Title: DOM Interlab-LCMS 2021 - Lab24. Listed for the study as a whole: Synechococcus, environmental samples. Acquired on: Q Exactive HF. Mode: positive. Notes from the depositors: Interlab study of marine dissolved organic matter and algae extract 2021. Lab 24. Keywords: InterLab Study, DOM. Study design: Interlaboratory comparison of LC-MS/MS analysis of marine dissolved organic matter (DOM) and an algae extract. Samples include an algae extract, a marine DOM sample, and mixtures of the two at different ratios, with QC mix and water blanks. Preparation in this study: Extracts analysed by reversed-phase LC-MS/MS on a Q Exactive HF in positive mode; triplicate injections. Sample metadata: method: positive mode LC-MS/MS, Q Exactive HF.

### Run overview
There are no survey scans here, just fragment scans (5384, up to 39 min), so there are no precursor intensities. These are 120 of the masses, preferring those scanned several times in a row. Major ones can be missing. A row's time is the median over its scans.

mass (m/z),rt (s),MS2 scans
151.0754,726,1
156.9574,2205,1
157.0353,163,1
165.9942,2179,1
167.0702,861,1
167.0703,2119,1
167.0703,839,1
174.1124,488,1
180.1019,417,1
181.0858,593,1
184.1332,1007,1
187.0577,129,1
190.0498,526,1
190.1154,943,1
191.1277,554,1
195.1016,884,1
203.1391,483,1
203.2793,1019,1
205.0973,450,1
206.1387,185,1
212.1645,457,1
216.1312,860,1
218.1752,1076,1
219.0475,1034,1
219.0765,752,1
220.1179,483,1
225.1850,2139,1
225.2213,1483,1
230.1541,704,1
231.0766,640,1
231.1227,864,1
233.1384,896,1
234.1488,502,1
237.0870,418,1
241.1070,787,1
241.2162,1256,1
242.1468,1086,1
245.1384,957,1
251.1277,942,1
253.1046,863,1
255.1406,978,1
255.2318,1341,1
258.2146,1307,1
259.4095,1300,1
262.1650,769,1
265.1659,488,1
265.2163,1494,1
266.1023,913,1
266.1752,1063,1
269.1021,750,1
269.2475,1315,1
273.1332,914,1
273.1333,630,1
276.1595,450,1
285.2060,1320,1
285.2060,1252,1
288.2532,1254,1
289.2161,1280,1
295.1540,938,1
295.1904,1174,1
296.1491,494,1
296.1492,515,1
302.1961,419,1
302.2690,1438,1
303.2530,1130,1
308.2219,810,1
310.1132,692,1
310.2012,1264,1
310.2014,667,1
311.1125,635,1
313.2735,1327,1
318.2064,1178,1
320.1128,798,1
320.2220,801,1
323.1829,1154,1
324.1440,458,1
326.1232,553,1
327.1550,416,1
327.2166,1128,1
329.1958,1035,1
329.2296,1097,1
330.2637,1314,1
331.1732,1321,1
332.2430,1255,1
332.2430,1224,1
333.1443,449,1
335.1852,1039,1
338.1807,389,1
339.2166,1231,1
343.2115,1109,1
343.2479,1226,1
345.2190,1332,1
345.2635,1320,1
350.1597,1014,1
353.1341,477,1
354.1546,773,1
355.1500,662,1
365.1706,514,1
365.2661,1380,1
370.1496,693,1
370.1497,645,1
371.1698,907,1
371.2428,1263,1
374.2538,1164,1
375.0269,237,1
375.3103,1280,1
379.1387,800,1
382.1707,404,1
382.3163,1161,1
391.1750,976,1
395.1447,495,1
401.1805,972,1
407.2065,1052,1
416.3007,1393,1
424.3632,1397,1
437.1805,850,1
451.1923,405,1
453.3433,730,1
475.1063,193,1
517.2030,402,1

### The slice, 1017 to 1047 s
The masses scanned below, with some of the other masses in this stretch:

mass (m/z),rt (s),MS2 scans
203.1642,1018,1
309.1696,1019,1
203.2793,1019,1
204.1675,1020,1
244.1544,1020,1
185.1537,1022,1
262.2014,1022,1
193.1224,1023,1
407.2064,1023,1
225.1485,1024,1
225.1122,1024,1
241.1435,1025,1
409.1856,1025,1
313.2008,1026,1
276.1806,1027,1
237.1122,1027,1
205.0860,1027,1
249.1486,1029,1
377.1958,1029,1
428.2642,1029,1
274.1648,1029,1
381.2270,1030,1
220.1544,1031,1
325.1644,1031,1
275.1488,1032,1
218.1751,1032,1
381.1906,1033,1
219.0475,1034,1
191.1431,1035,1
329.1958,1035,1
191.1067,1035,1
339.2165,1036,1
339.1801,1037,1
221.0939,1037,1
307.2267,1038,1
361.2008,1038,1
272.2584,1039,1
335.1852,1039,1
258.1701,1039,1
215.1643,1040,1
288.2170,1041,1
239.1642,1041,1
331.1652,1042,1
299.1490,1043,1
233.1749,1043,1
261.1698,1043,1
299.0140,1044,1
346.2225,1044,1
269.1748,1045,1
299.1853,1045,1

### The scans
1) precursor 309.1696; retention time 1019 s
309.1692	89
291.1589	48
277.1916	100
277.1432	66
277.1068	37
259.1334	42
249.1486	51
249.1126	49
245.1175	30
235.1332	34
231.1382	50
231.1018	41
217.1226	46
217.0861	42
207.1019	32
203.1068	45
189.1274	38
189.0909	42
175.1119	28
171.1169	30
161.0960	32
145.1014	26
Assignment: The ion is C17H25O5+.
Peaks:
- 145.1014 = C11H13+ loss of C6H12O5
- 161.0960 = C11H13O+ loss of C6H12O4
- 171.1169 = C13H15+ loss of C4H10O5
- 175.1119 = C12H15O+ loss of C5H10O4
- 189.0909 = C12H13O2+ loss of C5H12O3
- 189.1274 = C13H17O+ loss of C4H8O4
- 203.1068 = C13H15O2+ loss of C4H10O3
- 207.1019 = C12H15O3+ loss of C5H10O2
- 217.1226 = C14H17O2+ loss of C3H8O3
- 231.1018 = C14H15O3+
- 231.1382 = C15H19O2+ loss of C2H6O3
- 235.1332 = C14H19O3+ loss of C3H6O2
- 245.1175 = C15H17O3+
- 249.1126 = C14H17O4+ loss of C3H8O
- 249.1486 = C15H21O3+ loss of C2H4O2
- 259.1334 = C16H19O3+
- 277.1432 = C16H21O4+ loss of CH4O
- 291.1589 = C17H23O4+ loss of H2O
- 309.1692 = C17H25O5+ (precursor)

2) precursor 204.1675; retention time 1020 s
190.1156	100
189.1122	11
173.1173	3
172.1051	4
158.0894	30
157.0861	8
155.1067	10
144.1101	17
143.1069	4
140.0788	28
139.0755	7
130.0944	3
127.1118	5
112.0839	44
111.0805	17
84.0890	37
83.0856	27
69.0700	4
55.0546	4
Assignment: The ion is C11H23O3+. The selected precursor is its M+1 isotope peak.

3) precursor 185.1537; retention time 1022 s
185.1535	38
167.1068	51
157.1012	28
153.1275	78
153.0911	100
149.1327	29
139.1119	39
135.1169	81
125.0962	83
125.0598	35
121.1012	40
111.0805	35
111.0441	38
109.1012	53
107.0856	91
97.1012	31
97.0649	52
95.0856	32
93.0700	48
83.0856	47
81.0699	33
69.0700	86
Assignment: Ion C11H21O2+, likely [M+H]+ of C11H20O2; structure open.
Peaks:
- 69.0700 = C5H9+ loss of C6H12O2
- 81.0699 = C6H9+ loss of C5H12O2
- 83.0856 = C6H11+ loss of C5H10O2
- 93.0700 = C7H9+
- 95.0856 = C7H11+ loss of C4H10O2
- 97.0649 = C6H9O+ loss of C5H12O
- 97.1012 = C7H13+ loss of C4H8O2
- 107.0856 = C8H11+
- 109.1012 = C8H13+ loss of C3H8O2
- 111.0805 = C7H11O+ loss of C4H10O
- 121.1012 = C9H13+
- 125.0962 = C8H13O+ loss of C3H8O
- 135.1169 = C10H15+
- 139.1119 = C9H15O+ loss of C2H6O
- 149.1327 = C11H17+ loss of 2 H2O
- 153.1275 = C10H17O+ loss of CH4O
- 185.1535 = C11H21O2+ (precursor)

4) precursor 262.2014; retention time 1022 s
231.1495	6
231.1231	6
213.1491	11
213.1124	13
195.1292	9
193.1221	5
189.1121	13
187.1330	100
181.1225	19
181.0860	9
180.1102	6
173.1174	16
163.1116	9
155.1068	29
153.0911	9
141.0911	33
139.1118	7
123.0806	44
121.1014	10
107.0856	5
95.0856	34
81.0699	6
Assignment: Ion C13H28NO4+, likely [M+NH4]+ of C13H24O4; structure open.
Peaks:
- 81.0699 = C6H9+
- 95.0856 = C7H11+
- 107.0856 = C8H11+
- 121.1014 = C9H13+
- 123.0806 = C8H11O+
- 139.1118 = C9H15O+
- 141.0911 = C8H13O2+
- 163.1116 = C11H15O+
- 173.1174 = C9H17O3+ loss of C4H11NO
- 181.1225 = C11H17O2+
- 187.1330 = C10H19O3+ loss of C3H9NO
- 189.1121 = C9H17O4+ loss of C4H11N
- 213.1491 = C12H21O3+

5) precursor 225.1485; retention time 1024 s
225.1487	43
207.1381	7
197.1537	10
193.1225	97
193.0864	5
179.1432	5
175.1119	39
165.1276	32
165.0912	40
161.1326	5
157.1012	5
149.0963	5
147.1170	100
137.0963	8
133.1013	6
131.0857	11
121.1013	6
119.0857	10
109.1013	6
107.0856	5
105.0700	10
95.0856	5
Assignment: The ion is C13H21O3+.
Peaks:
- 95.0856 = C7H11+ loss of C6H10O3
- 105.0700 = C8H9+ loss of C5H12O3
- 107.0856 = C8H11+ loss of C5H10O3
- 109.1013 = C8H13+ loss of C5H8O3
- 119.0857 = C9H11+ loss of C4H10O3
- 121.1013 = C9H13+ loss of C4H8O3
- 131.0857 = C10H11+
- 133.1013 = C10H13+ loss of C3H8O3
- 137.0963 = C9H13O+ loss of C4H8O2
- 147.1170 = C11H15+ loss of C2H6O3
- 149.0963 = C10H13O+ loss of C3H8O2
- 157.1012 = C12H13+
- 161.1326 = C12H17+ loss of CH2O2 + H2O
- 165.0912 = C10H13O2+ loss of C3H8O
- 165.1276 = C11H17O+ loss of C2H4O2
- 175.1119 = C12H15O+
- 179.1432 = C12H19O+ loss of CH2O2
- 193.1225 = C12H17O2+ loss of CH4O
- 197.1537 = C12H21O2+ loss of CO
- 207.1381 = C13H19O2+ loss of H2O
- 225.1487 = C13H21O3+ (precursor)

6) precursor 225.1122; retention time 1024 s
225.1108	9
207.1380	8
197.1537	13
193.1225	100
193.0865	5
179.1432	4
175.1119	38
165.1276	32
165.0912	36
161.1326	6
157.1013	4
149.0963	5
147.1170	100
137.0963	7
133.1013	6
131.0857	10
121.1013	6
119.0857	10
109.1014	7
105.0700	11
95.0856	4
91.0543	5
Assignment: Best ion formula, uncertain: C12H17O4+. Possibly formed in the source.
Peaks:
- 91.0543 = C7H7+ loss of C5H10O4
- 95.0856 = C7H11+ loss of C5H6O4
- 105.0700 = C8H9+ loss of C4H8O4
- 109.1014 = C8H13+ loss of C4H4O4
- 119.0857 = C9H11+ loss of C3H6O4
- 121.1013 = C9H13+ loss of C3H4O4
- 131.0857 = C10H11+ loss of C2H6O4
- 133.1013 = C10H13+ loss of C2H4O4
- 137.0963 = C9H13O+ loss of C3H4O3
- 147.1170 = C11H15+ loss of CH2O4
- 149.0963 = C10H13O+ loss of C2H4O3
- 165.0912 = C10H13O2+ loss of C2H4O2
- 193.0865 = C11H13O3+ loss of CH4O
- 225.1108 = C12H17O4+ (precursor)

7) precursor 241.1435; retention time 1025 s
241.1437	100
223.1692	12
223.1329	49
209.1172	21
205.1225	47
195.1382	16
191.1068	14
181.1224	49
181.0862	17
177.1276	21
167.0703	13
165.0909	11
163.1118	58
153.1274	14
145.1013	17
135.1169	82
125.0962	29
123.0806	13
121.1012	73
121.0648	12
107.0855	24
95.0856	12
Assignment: Ion C13H21O4+, likely [M+H]+ of C13H20O4; structure open.
Peaks:
- 95.0856 = C7H11+ loss of C6H10O4
- 107.0855 = C8H11+ loss of C5H10O4
- 121.0648 = C8H9O+ loss of C5H12O3
- 121.1012 = C9H13+ loss of C4H8O4
- 123.0806 = C8H11O+ loss of C5H10O3
- 125.0962 = C8H13O+ loss of C5H8O3
- 135.1169 = C10H15+ loss of C3H6O4
- 145.1013 = C11H13+
- 153.1274 = C10H17O+ loss of C3H4O3
- 163.1118 = C11H15O+ loss of C2H6O3
- 165.0909 = C10H13O2+ loss of C3H8O2
- 167.0703 = C9H11O3+ loss of C4H10O
- 177.1276 = C12H17O+ loss of CH2O2 + H2O
- 181.0862 = C10H13O3+ loss of C3H8O
- 181.1224 = C11H17O2+ loss of C2H4O2
- 191.1068 = C12H15O2+
- 195.1382 = C12H19O2+ loss of CH2O2
- 205.1225 = C13H17O2+ loss of 2 H2O
- 209.1172 = C12H17O3+ loss of CH4O
- 223.1329 = C13H19O3+ loss of H2O
- 241.1437 = C13H21O4+ (precursor)

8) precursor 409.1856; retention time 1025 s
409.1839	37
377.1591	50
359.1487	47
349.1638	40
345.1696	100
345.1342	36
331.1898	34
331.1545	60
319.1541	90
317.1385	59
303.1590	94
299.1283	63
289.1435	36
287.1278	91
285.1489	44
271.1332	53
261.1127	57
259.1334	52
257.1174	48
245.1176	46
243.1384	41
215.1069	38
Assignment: Ion C21H29O8+, likely [M+H]+ of C21H28O8; structure open.
Peaks:
- 215.1069 = C14H15O2+ loss of C7H14O6
- 243.1384 = C16H19O2+ loss of C5H10O6
- 245.1176 = C15H17O3+ loss of C6H12O5
- 257.1174 = C16H17O3+ loss of C5H12O5
- 259.1334 = C16H19O3+ loss of C5H10O5
- 261.1127 = C15H17O4+ loss of C6H12O4
- 271.1332 = C17H19O3+ loss of C4H10O5
- 285.1489 = C18H21O3+ loss of C3H8O5
- 287.1278 = C17H19O4+ loss of C4H10O4
- 289.1435 = C17H21O4+ loss of C4H8O4
- 299.1283 = C18H19O4+
- 303.1590 = C18H23O4+ loss of C3H6O4
- 317.1385 = C18H21O5+ loss of C3H8O3
- 319.1541 = C18H23O5+ loss of C3H6O3
- 331.1545 = C19H23O5+ loss of C2H6O3
- 331.1898 = C20H27O4+ loss of CH2O4
- 345.1342 = C19H21O6+
- 345.1696 = C20H25O5+ loss of CH2O2 + H2O
- 359.1487 = C20H23O6+
- 377.1591 = C20H25O7+ loss of CH4O
- 409.1839 = C21H29O8+ (precursor)

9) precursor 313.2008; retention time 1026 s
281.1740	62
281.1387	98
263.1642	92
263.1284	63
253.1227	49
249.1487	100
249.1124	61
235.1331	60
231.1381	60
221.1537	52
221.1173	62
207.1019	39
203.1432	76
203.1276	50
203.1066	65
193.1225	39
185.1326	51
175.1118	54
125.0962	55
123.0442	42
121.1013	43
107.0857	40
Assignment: Ion C17H29O5+, likely [M+H]+ of C17H28O5; structure open.
Peaks:
- 107.0857 = C8H11+
- 121.1013 = C9H13+ loss of C8H16O5
- 123.0442 = C7H7O2+ loss of C10H22O3
- 125.0962 = C8H13O+ loss of C9H16O4
- 185.1326 = C14H17+
- 193.1225 = C12H17O2+ loss of C5H12O3
- 203.1276 = C10H19O4+ loss of C7H10O
- 203.1432 = C14H19O+
- 221.1537 = C14H21O2+ loss of C3H8O3
- 231.1381 = C15H19O2+
- 235.1331 = C14H19O3+
- 249.1487 = C15H21O3+
- 263.1642 = C16H23O3+
- 281.1740 = C16H25O4+ loss of CH4O

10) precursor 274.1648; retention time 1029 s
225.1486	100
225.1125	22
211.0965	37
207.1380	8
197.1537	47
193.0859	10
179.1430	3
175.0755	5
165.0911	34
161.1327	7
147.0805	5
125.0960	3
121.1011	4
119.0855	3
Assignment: Best ion formula, uncertain: C13H24NO5+.
Peaks:
- 147.0805 = C10H11O+
- 161.1327 = C12H17+
- 165.0911 = C10H13O2+
- 175.0755 = C11H11O2+
- 193.0859 = C11H13O3+
- 197.1537 = C12H21O2+ loss of CH3NO3
- 211.0965 = C11H15O4+
- 225.1125 = C12H17O4+

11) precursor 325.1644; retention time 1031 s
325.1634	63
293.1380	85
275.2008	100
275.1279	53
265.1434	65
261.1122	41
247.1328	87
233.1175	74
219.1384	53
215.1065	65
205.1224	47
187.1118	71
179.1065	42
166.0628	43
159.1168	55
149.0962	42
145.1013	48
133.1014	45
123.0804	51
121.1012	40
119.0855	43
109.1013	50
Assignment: Ion C17H25O6+, likely [M+H]+ of C17H24O6; structure open.
Peaks:
- 109.1013 = C8H13+
- 119.0855 = C9H11+
- 121.1012 = C9H13+
- 123.0804 = C8H11O+
- 133.1014 = C10H13+ loss of C7H12O6
- 145.1013 = C11H13+ loss of C6H12O6
- 149.0962 = C10H13O+ loss of C7H12O5
- 159.1168 = C12H15+ loss of C5H10O6
- 166.0628 = C9H10O3+•
- 179.1065 = C11H15O2+ loss of C6H10O4
- 187.1118 = C13H15O+ loss of C4H10O5
- 205.1224 = C13H17O2+ loss of C4H8O4
- 215.1065 = C14H15O2+
- 219.1384 = C14H19O2+ loss of C3H6O4
- 233.1175 = C14H17O3+ loss of C3H8O3
- 247.1328 = C15H19O3+ loss of C2H6O3
- 261.1122 = C15H17O4+
- 265.1434 = C15H21O4+ loss of C2H4O2
- 275.1279 = C16H19O4+
- 293.1380 = C16H21O5+ loss of CH4O
- 325.1634 = C17H25O6+ (precursor)

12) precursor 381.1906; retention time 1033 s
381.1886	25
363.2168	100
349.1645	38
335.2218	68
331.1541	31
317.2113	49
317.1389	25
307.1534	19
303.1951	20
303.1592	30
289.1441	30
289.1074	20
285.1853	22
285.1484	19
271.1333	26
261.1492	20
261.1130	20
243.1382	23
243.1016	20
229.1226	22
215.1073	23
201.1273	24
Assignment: Ion C20H29O7+, likely [M+H]+ of C20H28O7; structure open.
Peaks:
- 201.1273 = C14H17O+ loss of C6H12O6
- 215.1073 = C14H15O2+ loss of C6H14O5
- 229.1226 = C15H17O2+ loss of C5H12O5
- 243.1382 = C16H19O2+ loss of C4H10O5
- 261.1130 = C15H17O4+ loss of C5H12O3
- 261.1492 = C16H21O3+ loss of C4H8O4
- 271.1333 = C17H19O3+
- 285.1484 = C18H21O3+
- 285.1853 = C19H25O2+ loss of CH4O5
- 289.1441 = C17H21O4+ loss of C3H8O3
- 303.1592 = C18H23O4+ loss of C2H6O3
- 303.1951 = C19H27O3+ loss of CH2O4
- 307.1534 = C17H23O5+ loss of C3H6O2
- 317.1389 = C18H21O5+
- 331.1541 = C19H23O5+
- 349.1645 = C19H25O6+ loss of CH4O
- 381.1886 = C20H29O7+ (precursor)

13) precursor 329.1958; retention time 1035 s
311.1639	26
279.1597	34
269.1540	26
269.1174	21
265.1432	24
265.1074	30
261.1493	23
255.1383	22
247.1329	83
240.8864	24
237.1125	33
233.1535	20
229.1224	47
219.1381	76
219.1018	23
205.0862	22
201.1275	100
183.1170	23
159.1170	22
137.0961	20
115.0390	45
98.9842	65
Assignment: Ion C17H29O6+, likely [M+H]+ of C17H28O6; structure open.
Peaks:
- 115.0390 = C5H7O3+
- 137.0961 = C9H13O+ loss of C8H16O5
- 159.1170 = C12H15+
- 183.1170 = C14H15+
- 201.1275 = C14H17O+
- 219.1381 = C14H19O2+
- 229.1224 = C15H17O2+
- 233.1535 = C15H21O2+
- 247.1329 = C15H19O3+
- 261.1493 = C16H21O3+
- 265.1432 = C15H21O4+
- 279.1597 = C16H23O4+

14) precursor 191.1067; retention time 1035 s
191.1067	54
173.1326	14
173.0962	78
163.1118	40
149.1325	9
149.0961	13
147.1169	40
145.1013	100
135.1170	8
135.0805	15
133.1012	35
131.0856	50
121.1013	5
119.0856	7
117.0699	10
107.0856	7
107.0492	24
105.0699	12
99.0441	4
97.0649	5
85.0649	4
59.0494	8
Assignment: The ion is C12H15O2+.
Peaks:
- 59.0494 = C3H7O+ loss of C9H8O
- 85.0649 = C5H9O+ loss of C7H6O
- 97.0649 = C6H9O+ loss of C6H6O
- 99.0441 = C5H7O2+ loss of C7H8
- 105.0699 = C8H9+ loss of C4H6O2
- 107.0492 = C7H7O+ loss of C5H8O
- 107.0856 = C8H11+ loss of C4H4O2
- 117.0699 = C9H9+ loss of C3H6O2
- 119.0856 = C9H11+ loss of C3H4O2
- 121.1013 = C9H13+ loss of C3H2O2
- 131.0856 = C10H11+ loss of C2H4O2
- 133.1012 = C10H13+ loss of C2H2O2
- 135.0805 = C9H11O+ loss of C3H4O
- 135.1170 = C10H15+ loss of C2O2
- 145.1013 = C11H13+ loss of CH2O2
- 147.1169 = C11H15+ loss of CO2
- 149.0961 = C10H13O+ loss of C2H2O
- 163.1118 = C11H15O+ loss of CO
- 173.0962 = C12H13O+ loss of H2O
- 191.1067 = C12H15O2+ (precursor)

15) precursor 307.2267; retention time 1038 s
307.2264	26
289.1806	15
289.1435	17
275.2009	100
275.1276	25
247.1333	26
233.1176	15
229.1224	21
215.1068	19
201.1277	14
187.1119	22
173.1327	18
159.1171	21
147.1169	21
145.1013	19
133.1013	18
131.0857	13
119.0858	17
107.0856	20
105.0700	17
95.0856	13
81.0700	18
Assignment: The ion is C19H31O3+.
Peaks:
- 81.0700 = C6H9+
- 95.0856 = C7H11+
- 105.0700 = C8H9+
- 107.0856 = C8H11+
- 119.0858 = C9H11+ loss of C10H20O3
- 131.0857 = C10H11+ loss of C9H20O3
- 133.1013 = C10H13+ loss of C9H18O3
- 145.1013 = C11H13+ loss of C8H18O3
- 147.1169 = C11H15+ loss of C8H16O3
- 159.1171 = C12H15+ loss of C7H16O3
- 173.1327 = C13H17+ loss of C6H14O3
- 275.2009 = C18H27O2+ loss of CH4O
- 307.2264 = C19H31O3+ (precursor)

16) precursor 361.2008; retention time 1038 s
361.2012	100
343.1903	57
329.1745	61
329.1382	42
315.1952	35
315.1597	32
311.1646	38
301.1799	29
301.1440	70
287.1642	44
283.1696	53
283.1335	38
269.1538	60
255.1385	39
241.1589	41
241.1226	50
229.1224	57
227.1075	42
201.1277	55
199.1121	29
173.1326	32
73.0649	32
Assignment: The ion is C21H29O5+.
Peaks:
- 73.0649 = C4H9O+
- 173.1326 = C13H17+ loss of C8H12O5
- 199.1121 = C14H15O+ loss of C7H14O4
- 201.1277 = C14H17O+ loss of C7H12O4
- 227.1075 = C15H15O2+ loss of C6H14O3
- 229.1224 = C15H17O2+ loss of C6H12O3
- 241.1226 = C16H17O2+ loss of C5H12O3
- 241.1589 = C17H21O+ loss of C4H8O4
- 255.1385 = C17H19O2+ loss of C4H10O3
- 269.1538 = C18H21O2+ loss of C3H8O3
- 283.1335 = C18H19O3+
- 283.1696 = C19H23O2+ loss of C2H6O3
- 287.1642 = C18H23O3+ loss of C3H6O2
- 301.1440 = C18H21O4+ loss of C3H8O
- 301.1799 = C19H25O3+ loss of C2H4O2
- 311.1646 = C20H23O3+
- 315.1597 = C19H23O4+ loss of C2H6O
- 315.1952 = C20H27O3+ loss of CH2O2
- 329.1745 = C20H25O4+ loss of CH4O
- 343.1903 = C21H27O4+ loss of H2O
- 361.2012 = C21H29O5+ (precursor)

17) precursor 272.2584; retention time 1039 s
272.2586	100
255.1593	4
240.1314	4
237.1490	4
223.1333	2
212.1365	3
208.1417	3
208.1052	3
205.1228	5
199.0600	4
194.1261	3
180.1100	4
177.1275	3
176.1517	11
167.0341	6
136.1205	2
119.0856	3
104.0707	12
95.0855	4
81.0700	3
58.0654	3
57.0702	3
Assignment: Best ion formula, uncertain: C16H34NO2+.

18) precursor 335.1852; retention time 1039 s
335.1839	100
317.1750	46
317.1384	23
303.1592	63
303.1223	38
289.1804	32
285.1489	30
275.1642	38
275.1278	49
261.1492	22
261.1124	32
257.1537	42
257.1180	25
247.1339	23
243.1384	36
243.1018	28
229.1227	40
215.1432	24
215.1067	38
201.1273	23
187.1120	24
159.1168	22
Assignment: The ion is C19H27O5+.
Peaks:
- 159.1168 = C12H15+ loss of C7H12O5
- 187.1120 = C13H15O+ loss of C6H12O4
- 201.1273 = C14H17O+ loss of C5H10O4
- 215.1067 = C14H15O2+ loss of C5H12O3
- 215.1432 = C15H19O+ loss of C4H8O4
- 229.1227 = C15H17O2+ loss of C4H10O3
- 243.1384 = C16H19O2+ loss of C3H8O3
- 247.1339 = C15H19O3+ loss of C4H8O2
- 257.1180 = C16H17O3+
- 257.1537 = C17H21O2+ loss of C2H6O3
- 261.1124 = C15H17O4+ loss of C4H10O
- 261.1492 = C16H21O3+ loss of C3H6O2
- 275.1278 = C16H19O4+ loss of C3H8O
- 275.1642 = C17H23O3+ loss of C2H4O2
- 285.1489 = C18H21O3+
- 289.1804 = C18H25O3+ loss of CH2O2
- 303.1592 = C18H23O4+ loss of CH4O
- 317.1750 = C19H25O4+ loss of H2O
- 335.1839 = C19H27O5+ (precursor)

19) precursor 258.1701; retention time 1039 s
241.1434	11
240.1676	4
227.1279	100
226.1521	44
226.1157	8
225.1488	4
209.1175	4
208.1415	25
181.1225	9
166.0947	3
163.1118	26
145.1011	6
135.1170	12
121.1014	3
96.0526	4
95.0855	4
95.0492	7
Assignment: Ion C13H24NO4+, likely [M+NH4]+ of C13H20O4; structure open.
Peaks:
- 95.0492 = C6H7O+ loss of C7H17NO3
- 135.1170 = C10H15+ loss of C3H9NO4
- 145.1011 = C11H13+
- 163.1118 = C11H15O+
- 181.1225 = C11H17O2+ loss of C2H7NO2
- 209.1175 = C12H17O3+
- 227.1279 = C12H19O4+ loss of CH5N
- 241.1434 = C13H21O4+ loss of NH3

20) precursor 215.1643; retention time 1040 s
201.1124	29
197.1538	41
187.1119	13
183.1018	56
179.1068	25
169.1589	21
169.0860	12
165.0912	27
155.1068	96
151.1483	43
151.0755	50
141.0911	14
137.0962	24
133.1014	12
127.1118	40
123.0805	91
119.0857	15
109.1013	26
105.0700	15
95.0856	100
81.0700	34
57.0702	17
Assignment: Ion C12H23O3+, likely [M+H]+ of C12H22O3; structure open.
Peaks:
- 57.0702 = C4H9+ loss of C8H14O3
- 81.0700 = C6H9+ loss of C6H14O3
- 95.0856 = C7H11+ loss of C5H12O3
- 105.0700 = C8H9+
- 109.1013 = C8H13+ loss of C4H10O3
- 119.0857 = C9H11+
- 127.1118 = C8H15O+ loss of C4H8O2
- 133.1014 = C10H13+
- 137.0962 = C9H13O+
- 141.0911 = C8H13O2+ loss of C4H10O
- 151.1483 = C11H19+ loss of CH2O2 + H2O
- 155.1068 = C9H15O2+ loss of C3H8O
- 169.1589 = C11H21O+ loss of CH2O2
- 197.1538 = C12H21O2+ loss of H2O

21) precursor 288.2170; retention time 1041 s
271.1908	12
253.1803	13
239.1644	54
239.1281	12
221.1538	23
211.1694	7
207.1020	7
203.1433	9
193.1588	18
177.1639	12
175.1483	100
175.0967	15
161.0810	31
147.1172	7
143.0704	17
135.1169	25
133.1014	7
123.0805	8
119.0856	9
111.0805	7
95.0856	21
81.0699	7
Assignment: The ion is C15H30NO4+.
Peaks:
- 81.0699 = C6H9+
- 95.0856 = C7H11+ loss of C8H19NO4
- 111.0805 = C7H11O+ loss of C8H19NO3
- 119.0856 = C9H11+
- 123.0805 = C8H11O+
- 133.1014 = C10H13+
- 135.1169 = C10H15+
- 143.0704 = C7H11O3+ loss of C8H19NO
- 147.1172 = C11H15+
- 161.0810 = C7H13O4+ loss of C8H17N
- 175.0967 = C8H15O4+ loss of C7H15N
- 175.1483 = C13H19+
- 177.1639 = C13H21+
- 193.1588 = C13H21O+
- 203.1433 = C14H19O+
- 211.1694 = C13H23O2+ loss of C2H7NO2
- 221.1538 = C14H21O2+
- 239.1644 = C14H23O3+
- 253.1803 = C15H25O3+ loss of H2O + NH3
- 271.1908 = C15H27O4+ loss of NH3

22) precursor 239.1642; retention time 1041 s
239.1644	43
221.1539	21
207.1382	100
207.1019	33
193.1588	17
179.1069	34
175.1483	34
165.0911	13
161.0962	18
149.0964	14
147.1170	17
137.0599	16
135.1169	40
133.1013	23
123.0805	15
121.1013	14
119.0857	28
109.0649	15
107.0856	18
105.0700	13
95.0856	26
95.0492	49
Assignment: The ion is C14H23O3+.
Peaks:
- 95.0492 = C6H7O+ loss of C8H16O2
- 95.0856 = C7H11+ loss of C7H12O3
- 105.0700 = C8H9+ loss of C6H14O3
- 107.0856 = C8H11+ loss of C6H12O3
- 109.0649 = C7H9O+ loss of C7H14O2
- 119.0857 = C9H11+ loss of C5H12O3
- 121.1013 = C9H13+ loss of C5H10O3
- 123.0805 = C8H11O+ loss of C6H12O2
- 133.1013 = C10H13+ loss of C4H10O3
- 135.1169 = C10H15+ loss of C4H8O3
- 137.0599 = C8H9O2+ loss of C6H14O
- 147.1170 = C11H15+ loss of C3H8O3
- 149.0964 = C10H13O+ loss of C4H10O2
- 161.0962 = C11H13O+
- 165.0911 = C10H13O2+ loss of C4H10O
- 175.1483 = C13H19+ loss of CH2O2 + H2O
- 179.1069 = C11H15O2+ loss of C3H8O
- 193.1588 = C13H21O+ loss of CH2O2
- 207.1382 = C13H19O2+ loss of CH4O
- 221.1539 = C14H21O2+ loss of H2O
- 239.1644 = C14H23O3+ (precursor)

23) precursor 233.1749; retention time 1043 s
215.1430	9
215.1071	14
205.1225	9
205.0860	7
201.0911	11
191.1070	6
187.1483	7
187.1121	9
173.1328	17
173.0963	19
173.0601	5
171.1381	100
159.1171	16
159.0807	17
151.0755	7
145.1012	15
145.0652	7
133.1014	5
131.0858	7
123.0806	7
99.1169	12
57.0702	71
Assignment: Ion C12H25O4+, likely [M+H]+ of C12H24O4; structure open.
Peaks:
- 57.0702 = C4H9+ loss of C8H16O4
- 99.1169 = C7H15+ loss of C5H10O4
- 123.0806 = C8H11O+
- 131.0858 = C10H11+
- 133.1014 = C10H13+
- 145.1012 = C11H13+
- 171.1381 = C10H19O2+ loss of C2H6O2

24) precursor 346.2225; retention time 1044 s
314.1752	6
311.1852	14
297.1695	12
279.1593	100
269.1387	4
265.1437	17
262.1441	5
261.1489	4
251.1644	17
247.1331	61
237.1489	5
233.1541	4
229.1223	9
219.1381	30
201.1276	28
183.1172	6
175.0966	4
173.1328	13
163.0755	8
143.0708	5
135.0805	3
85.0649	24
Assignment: Ion C17H32NO6+, likely [M+NH4]+ of C17H28O6; structure open.
Peaks:
- 85.0649 = C5H9O+
- 143.0708 = C7H11O3+
- 163.0755 = C10H11O2+
- 173.1328 = C13H17+
- 183.1172 = C14H15+
- 201.1276 = C14H17O+
- 219.1381 = C14H19O2+
- 229.1223 = C15H17O2+
- 233.1541 = C15H21O2+
- 237.1489 = C14H21O3+
- 247.1331 = C15H19O3+
- 251.1644 = C15H23O3+
- 262.1441 = C15H20NO3+
- 265.1437 = C15H21O4+
- 279.1593 = C16H23O4+
- 297.1695 = C16H25O5+
- 311.1852 = C17H27O5+ loss of H2O + NH3

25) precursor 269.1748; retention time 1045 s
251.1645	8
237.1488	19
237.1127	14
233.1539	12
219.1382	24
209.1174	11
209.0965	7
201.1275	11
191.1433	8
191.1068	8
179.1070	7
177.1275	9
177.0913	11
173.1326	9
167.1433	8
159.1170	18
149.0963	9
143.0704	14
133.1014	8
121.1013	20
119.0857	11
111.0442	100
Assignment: The ion is C15H25O4+.
Peaks:
- 111.0442 = C6H7O2+ loss of C9H18O2
- 119.0857 = C9H11+ loss of C6H14O4
- 121.1013 = C9H13+ loss of C6H12O4
- 133.1014 = C10H13+ loss of C5H12O4
- 143.0704 = C7H11O3+ loss of C8H14O
- 149.0963 = C10H13O+ loss of C5H12O3
- 159.1170 = C12H15+
- 167.1433 = C11H19O+ loss of C4H6O3
- 173.1326 = C13H17+
- 177.1275 = C12H17O+ loss of C3H8O3
- 179.1070 = C11H15O2+ loss of C4H10O2
- 191.1068 = C12H15O2+
- 191.1433 = C13H19O+ loss of C2H6O3
- 201.1275 = C14H17O+
- 209.1174 = C12H17O3+ loss of C3H8O
- 219.1382 = C14H19O2+
- 233.1539 = C15H21O2+ loss of 2 H2O
- 237.1488 = C14H21O3+ loss of CH4O
- 251.1645 = C15H23O3+ loss of H2O

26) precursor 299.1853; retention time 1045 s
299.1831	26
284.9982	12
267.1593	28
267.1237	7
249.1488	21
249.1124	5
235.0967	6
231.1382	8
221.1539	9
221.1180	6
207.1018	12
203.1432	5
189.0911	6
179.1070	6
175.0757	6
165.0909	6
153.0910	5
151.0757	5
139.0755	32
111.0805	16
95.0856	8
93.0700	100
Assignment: The ion is C16H27O5+.
Peaks:
- 93.0700 = C7H9+
- 95.0856 = C7H11+
- 111.0805 = C7H11O+ loss of C9H16O4
- 139.0755 = C8H11O2+ loss of C8H16O3
- 151.0757 = C9H11O2+ loss of C7H16O3
- 153.0910 = C9H13O2+ loss of C7H14O3
- 165.0909 = C10H13O2+ loss of C6H14O3
- 179.1070 = C11H15O2+ loss of C5H12O3
- 203.1432 = C14H19O+
- 221.1180 = C13H17O3+
- 221.1539 = C14H21O2+ loss of C2H6O3
- 231.1382 = C15H19O2+
- 249.1488 = C15H21O3+
- 267.1593 = C15H23O4+ loss of CH4O
- 299.1831 = C16H27O5+ (precursor)

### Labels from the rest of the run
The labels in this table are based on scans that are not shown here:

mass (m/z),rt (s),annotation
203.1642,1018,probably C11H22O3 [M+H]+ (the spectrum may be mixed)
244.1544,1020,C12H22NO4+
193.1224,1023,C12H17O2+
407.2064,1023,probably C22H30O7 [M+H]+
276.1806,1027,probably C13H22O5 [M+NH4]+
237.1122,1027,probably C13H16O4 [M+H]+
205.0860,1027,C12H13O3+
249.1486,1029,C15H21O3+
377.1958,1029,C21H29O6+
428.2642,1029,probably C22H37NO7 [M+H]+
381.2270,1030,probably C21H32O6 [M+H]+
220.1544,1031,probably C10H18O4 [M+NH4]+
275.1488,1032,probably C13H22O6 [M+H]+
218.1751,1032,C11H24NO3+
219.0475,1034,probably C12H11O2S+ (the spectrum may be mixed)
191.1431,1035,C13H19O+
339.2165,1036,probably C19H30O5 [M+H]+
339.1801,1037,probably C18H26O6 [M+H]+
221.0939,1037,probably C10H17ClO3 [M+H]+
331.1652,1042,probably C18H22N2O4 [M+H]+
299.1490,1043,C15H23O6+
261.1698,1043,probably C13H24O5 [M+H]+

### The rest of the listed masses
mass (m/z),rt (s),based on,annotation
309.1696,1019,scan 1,C17H25O5+
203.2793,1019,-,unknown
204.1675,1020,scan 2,perhaps an isotope peak of C11H23O3+
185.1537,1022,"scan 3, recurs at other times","probably C11H20O2 [M+H]+ (perhaps background, or a peak's tail)"
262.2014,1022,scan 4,probably C13H24O4 [M+NH4]+
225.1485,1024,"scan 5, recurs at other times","C13H21O3+ (perhaps background, or a peak's tail)"
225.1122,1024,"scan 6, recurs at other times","tentatively C12H17O4+ (perhaps background, or a peak's tail)"
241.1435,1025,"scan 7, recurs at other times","probably C13H20O4 [M+H]+ (perhaps background, or a peak's tail)"
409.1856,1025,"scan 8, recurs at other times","probably C21H28O8 [M+H]+ (perhaps background, or a peak's tail)"
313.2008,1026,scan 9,probably C17H28O5 [M+H]+
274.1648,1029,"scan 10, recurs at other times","tentatively C13H24NO5+ (perhaps background, or a peak's tail)"
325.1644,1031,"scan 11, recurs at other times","probably C17H24O6 [M+H]+ (perhaps background, or a peak's tail)"
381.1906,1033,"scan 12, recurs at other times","probably C20H28O7 [M+H]+ (perhaps background, or a peak's tail)"
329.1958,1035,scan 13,probably C17H28O6 [M+H]+
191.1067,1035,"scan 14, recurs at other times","C12H15O2+ (perhaps background, or a peak's tail)"
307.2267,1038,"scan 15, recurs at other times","C19H31O3+ (perhaps background, or a peak's tail)"
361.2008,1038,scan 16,C21H29O5+
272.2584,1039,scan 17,tentatively C16H34NO2+
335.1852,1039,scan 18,C19H27O5+
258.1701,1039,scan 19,probably C13H20O4 [M+NH4]+
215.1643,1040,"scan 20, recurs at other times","probably C12H22O3 [M+H]+ (perhaps background, or a peak's tail)"
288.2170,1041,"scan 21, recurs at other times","C15H30NO4+ (perhaps background, or a peak's tail)"
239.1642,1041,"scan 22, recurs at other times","C14H23O3+ (perhaps background, or a peak's tail)"
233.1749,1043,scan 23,probably C12H24O4 [M+H]+
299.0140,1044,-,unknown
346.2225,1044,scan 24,probably C17H28O6 [M+NH4]+
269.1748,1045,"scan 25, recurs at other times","C15H25O4+ (perhaps background, or a peak's tail)"
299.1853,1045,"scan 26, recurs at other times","C16H27O5+ (perhaps background, or a peak's tail)"